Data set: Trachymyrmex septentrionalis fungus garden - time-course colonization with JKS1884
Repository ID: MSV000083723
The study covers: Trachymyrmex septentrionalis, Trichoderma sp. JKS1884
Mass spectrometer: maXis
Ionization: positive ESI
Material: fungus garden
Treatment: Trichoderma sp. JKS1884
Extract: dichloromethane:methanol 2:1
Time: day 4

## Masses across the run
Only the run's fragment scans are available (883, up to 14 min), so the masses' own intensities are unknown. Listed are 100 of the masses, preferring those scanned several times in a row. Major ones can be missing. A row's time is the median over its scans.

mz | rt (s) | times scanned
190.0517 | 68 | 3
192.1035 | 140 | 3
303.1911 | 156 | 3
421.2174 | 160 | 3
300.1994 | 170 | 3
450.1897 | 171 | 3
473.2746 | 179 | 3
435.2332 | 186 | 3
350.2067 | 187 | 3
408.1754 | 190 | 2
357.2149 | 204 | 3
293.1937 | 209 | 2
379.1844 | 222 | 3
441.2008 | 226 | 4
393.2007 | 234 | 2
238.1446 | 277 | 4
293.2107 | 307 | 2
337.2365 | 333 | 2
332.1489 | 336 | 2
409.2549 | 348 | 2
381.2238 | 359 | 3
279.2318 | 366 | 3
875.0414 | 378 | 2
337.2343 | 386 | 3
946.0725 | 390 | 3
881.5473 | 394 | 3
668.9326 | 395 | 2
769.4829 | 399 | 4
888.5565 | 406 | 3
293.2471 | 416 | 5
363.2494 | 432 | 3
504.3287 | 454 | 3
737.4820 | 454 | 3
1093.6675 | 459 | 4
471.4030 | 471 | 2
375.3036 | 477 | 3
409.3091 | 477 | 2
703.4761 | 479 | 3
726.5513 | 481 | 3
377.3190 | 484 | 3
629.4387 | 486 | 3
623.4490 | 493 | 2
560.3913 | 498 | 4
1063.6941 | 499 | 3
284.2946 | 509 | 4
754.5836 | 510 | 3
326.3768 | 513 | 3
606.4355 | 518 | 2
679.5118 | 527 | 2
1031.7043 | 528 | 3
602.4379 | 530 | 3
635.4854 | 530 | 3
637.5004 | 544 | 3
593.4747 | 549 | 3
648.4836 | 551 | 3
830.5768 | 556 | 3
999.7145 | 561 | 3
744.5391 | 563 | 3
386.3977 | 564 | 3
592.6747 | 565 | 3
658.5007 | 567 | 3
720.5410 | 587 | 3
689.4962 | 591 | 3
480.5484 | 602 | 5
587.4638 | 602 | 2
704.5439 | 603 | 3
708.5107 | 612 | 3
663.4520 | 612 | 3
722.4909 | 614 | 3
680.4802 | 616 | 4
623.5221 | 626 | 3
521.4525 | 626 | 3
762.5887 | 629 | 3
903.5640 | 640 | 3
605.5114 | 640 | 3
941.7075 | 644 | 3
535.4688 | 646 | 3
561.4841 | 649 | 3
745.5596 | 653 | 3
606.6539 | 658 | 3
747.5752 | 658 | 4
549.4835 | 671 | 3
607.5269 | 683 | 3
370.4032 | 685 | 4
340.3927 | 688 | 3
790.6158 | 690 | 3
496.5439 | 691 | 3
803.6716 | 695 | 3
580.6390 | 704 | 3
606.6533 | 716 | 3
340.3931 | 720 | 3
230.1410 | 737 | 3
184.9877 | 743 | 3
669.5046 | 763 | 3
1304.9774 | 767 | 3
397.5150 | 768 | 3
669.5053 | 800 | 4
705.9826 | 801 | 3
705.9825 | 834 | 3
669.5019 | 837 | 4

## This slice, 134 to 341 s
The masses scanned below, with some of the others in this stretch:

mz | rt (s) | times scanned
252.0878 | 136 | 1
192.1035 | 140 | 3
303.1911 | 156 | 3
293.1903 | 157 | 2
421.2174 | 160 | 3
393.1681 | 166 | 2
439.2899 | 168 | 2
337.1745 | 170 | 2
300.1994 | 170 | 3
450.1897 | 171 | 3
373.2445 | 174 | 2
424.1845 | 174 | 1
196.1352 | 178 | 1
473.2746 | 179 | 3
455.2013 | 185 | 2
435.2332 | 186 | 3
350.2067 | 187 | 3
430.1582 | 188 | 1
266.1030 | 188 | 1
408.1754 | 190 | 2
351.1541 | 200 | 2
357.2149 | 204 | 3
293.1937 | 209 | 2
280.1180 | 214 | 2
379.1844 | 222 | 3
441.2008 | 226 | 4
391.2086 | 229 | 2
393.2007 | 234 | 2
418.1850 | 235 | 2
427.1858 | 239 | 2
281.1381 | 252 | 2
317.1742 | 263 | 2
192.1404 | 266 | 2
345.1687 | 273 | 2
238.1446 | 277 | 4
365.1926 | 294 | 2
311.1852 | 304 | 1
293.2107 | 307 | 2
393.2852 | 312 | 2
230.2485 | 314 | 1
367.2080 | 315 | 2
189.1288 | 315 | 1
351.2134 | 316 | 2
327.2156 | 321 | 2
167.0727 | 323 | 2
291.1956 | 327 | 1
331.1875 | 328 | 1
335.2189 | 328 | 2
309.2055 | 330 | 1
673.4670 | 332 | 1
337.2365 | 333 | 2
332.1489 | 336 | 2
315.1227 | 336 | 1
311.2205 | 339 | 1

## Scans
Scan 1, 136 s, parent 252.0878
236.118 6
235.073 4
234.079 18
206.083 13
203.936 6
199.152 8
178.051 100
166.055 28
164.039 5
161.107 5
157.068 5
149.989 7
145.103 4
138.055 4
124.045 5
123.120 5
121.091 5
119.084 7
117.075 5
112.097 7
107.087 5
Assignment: Mass differences fit H2O to 234.079, CH2O2 to 206.083. C12H14NO5+; most likely C12H13NO5 as [M+H]+. No structure assigned. This scan alone may not settle the call.
Possible structures for C12H13NO5 [M+H]+ (probability): O=C(O)CCCN1Cc2c(O)cc(O)cc2C1=O (in silico): 14%; none of these: 86%

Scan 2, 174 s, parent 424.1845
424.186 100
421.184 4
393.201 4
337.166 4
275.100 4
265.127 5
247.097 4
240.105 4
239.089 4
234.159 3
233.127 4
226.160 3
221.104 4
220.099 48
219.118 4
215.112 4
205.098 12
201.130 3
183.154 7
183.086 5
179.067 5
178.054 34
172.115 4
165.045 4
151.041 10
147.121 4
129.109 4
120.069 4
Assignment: C23H26N3O5+; most likely C23H25N3O5 as [M+H]+. No structure assigned. This scan alone may not settle the call.

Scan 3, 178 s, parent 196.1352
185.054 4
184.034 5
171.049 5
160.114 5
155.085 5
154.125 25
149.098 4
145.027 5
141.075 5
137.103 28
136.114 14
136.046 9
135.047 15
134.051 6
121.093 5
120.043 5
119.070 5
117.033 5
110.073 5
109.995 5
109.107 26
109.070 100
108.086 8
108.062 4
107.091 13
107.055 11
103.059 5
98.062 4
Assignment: Mass differences fit C2H2O to 154.125, C2H4O2 to 136.114.

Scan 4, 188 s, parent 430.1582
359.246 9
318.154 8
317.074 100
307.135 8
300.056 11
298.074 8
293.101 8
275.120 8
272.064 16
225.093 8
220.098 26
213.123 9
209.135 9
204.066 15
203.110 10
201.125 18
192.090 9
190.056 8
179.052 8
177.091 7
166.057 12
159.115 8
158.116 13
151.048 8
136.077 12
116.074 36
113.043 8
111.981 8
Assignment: Ion formula probably C19H25N3NaO7+. This ion alone may not settle the call.

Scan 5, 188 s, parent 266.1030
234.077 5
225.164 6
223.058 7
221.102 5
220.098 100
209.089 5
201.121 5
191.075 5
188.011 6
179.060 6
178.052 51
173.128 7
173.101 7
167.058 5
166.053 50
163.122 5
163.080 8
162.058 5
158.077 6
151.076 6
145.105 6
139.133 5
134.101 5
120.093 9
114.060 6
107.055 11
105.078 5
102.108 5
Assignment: Mass differences fit CH2O2 to 220.098. Fragments: 234.077 C12H12NO4+, 220.098 C12H14NO3+, 178.052 C9H8NO3+, 151.076 C9H11O2+. Ion formula probably C13H16NO5+.

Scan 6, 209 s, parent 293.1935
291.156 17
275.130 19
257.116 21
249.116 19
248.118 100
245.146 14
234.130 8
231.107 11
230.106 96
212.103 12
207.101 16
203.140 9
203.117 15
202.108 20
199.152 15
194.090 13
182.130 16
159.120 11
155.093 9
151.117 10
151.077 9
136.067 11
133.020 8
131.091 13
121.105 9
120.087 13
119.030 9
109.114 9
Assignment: No confident match or formula.

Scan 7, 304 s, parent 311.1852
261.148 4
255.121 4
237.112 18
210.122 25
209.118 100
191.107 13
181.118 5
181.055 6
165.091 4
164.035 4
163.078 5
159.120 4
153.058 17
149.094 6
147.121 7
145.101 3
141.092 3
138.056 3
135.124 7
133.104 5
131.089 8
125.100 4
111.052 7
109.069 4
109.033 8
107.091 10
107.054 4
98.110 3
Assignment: Assigned ions: 237.112 C13H17O4+, 209.118 C12H17O3+, 191.107 C12H15O2+. Ion formula probably C17H27O5+.

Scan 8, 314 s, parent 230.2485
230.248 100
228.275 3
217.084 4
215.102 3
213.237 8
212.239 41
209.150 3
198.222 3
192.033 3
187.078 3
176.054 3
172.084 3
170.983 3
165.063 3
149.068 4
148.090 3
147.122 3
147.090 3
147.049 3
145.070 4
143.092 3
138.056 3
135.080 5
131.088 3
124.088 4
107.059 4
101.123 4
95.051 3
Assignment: Mass differences fit H2O to 212.239. C14H32NO+; most likely C14H31NO as [M+H]+. No structure assigned. This scan alone may not settle the call.

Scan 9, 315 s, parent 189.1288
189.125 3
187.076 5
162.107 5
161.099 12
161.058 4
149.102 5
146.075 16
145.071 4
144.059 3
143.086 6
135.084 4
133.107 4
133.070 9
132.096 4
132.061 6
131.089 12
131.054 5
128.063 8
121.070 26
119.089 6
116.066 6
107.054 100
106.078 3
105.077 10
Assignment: Mass differences fit C2H4 to 161.099. Small ions: 143.086 C11H11+.

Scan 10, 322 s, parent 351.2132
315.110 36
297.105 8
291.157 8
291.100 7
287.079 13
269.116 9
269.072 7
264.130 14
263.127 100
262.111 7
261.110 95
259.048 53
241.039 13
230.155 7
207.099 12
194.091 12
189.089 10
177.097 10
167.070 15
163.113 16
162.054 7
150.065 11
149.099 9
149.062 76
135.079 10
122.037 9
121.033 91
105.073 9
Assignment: Ion formula probably C18H32NaO5+. This scan alone may not settle the call. Much of the strong signal is not assigned to this ion.

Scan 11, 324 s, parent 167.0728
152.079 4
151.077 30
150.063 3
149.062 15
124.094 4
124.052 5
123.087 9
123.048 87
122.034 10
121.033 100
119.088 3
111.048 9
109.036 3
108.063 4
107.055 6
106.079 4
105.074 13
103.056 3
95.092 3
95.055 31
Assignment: Mass differences fit C2H6O to 121.033. Small ions: 151.077 C9H11O2+.

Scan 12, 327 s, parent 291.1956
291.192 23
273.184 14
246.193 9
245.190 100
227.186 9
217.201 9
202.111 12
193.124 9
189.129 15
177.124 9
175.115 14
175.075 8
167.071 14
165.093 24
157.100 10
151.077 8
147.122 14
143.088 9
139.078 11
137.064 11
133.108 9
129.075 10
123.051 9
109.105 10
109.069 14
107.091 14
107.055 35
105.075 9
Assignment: Composition C18H27O3+; not identified further. This scan alone may not settle the call.

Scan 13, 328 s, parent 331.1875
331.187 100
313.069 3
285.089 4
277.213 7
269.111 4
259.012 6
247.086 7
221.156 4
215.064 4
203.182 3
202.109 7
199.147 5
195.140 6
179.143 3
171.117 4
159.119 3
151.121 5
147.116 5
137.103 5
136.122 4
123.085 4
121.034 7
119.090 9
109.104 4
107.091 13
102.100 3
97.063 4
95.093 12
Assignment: Mass differences fit C5H8O4 to 199.147. Ion formula probably C18H28NaO4+. This scan alone may not settle the call.

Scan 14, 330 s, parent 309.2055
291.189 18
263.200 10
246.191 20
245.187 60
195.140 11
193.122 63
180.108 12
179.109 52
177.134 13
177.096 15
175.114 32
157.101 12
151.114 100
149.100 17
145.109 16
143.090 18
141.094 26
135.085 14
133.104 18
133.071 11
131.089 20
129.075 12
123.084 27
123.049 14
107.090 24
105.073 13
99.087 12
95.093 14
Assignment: Composition C18H29O4+; not identified further. This scan alone may not settle the call. Much of the strong signal is not assigned to this ion.

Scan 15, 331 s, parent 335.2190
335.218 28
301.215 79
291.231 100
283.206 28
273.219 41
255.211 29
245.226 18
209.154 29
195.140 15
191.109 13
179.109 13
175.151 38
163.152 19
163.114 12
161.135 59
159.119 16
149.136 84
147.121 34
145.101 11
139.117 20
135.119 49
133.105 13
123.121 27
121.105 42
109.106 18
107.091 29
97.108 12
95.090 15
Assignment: Mass differences fit CO2 to 291.231. Ion formula probably C18H32NaO4+. This scan alone may not settle the call. Much of the strong signal is not assigned to this ion.

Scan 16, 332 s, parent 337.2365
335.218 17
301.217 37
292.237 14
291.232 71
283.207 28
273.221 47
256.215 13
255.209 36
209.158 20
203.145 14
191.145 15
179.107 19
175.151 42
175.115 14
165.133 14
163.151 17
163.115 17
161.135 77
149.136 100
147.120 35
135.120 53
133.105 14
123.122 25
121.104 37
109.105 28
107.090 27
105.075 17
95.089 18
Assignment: Mass differences fit 2 H2O to 301.217, CH2O2 to 291.232, 3 H2O to 283.207. Composition C20H33O4+; not identified further. This scan alone may not settle the call. Much of the strong signal is not assigned to this ion.

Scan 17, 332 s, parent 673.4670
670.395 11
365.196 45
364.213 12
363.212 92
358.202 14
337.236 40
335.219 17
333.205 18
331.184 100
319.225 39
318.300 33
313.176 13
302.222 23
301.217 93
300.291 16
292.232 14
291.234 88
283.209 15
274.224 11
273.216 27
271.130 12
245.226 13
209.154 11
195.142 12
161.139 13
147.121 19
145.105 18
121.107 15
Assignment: Composition C40H65O8+; not identified further. This scan alone may not settle the call.

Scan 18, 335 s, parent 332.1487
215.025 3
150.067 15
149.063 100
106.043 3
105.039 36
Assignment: Ion formula probably C18H22NO5+. This ion alone may not settle the call. Much of the strong signal is not assigned to this ion.

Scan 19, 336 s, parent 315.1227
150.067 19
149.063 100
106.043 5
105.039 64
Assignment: Ion formula probably C18H19O5+. This scan alone may not settle the call. Much of the strong signal is not assigned to this ion.

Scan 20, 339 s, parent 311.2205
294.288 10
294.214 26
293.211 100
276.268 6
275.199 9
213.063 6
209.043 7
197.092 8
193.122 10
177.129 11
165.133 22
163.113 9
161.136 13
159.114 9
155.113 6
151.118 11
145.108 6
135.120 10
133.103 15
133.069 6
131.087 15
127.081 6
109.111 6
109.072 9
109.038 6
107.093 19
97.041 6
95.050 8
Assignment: Mass differences fit H2O to 293.211. Fragment formulas: 293.211 C18H29O3+, 131.087 C10H11+. C18H31O4+; most likely C18H30O4 as [M+H]+. No structure assigned.

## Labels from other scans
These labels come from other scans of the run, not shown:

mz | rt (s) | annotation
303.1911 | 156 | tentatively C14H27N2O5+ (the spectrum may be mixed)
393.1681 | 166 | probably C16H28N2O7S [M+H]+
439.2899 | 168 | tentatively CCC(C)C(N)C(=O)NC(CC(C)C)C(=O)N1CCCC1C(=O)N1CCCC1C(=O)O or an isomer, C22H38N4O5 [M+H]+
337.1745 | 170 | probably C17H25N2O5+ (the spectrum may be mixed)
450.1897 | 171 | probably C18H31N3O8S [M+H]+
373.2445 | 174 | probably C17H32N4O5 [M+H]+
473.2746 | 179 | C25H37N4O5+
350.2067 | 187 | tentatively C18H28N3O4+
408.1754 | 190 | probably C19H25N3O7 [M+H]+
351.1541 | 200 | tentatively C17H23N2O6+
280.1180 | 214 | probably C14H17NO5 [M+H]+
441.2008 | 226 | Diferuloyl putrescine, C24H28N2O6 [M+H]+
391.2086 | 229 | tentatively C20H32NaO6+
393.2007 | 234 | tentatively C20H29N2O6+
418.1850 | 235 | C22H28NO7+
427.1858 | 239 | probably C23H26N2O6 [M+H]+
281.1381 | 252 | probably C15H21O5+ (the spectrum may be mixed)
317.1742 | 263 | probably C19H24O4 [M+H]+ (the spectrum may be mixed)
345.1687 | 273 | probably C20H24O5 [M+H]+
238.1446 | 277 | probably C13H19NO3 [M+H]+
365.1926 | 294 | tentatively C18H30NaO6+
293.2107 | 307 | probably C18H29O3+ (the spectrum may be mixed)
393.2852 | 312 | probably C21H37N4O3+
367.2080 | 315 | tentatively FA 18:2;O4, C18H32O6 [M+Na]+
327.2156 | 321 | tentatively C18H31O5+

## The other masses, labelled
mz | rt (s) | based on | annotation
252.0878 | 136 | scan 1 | probably C12H13NO5 [M+H]+
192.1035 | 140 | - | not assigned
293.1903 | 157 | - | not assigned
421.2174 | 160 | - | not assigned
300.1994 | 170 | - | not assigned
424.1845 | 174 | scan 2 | probably C23H25N3O5 [M+H]+
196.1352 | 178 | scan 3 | not assigned
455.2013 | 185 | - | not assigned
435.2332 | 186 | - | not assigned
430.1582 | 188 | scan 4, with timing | probably [M+Na]+ of the molecule that gives 408.1754 (C19H25N3O7)
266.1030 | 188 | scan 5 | tentatively C13H16NO5+
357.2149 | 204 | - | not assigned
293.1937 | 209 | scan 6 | not assigned
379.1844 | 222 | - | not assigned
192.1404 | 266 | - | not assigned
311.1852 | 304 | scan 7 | tentatively C17H27O5+
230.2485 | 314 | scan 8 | probably C14H31NO [M+H]+
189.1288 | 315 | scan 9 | not assigned
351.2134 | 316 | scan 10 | tentatively C18H32NaO5+ (the spectrum may be mixed)
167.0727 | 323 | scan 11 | not assigned
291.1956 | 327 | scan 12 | probably C18H27O3+
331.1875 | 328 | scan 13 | tentatively C18H28NaO4+
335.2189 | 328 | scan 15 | tentatively C18H32NaO4+ (the spectrum may be mixed)
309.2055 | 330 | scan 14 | probably C18H29O4+ (the spectrum may be mixed)
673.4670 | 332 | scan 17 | probably C40H65O8+
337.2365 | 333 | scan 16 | probably C20H33O4+ (the spectrum may be mixed)
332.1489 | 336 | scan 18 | tentatively C18H22NO5+ (the spectrum may be mixed)
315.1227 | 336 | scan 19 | tentatively C18H19O5+ (the spectrum may be mixed)
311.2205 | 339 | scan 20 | probably C18H30O4 [M+H]+

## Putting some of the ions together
- At 190 s, 2 masses probably come from one molecule, C19H25N3O7: 408.1754 [M+H]+ and 430.1582 [M+Na]+.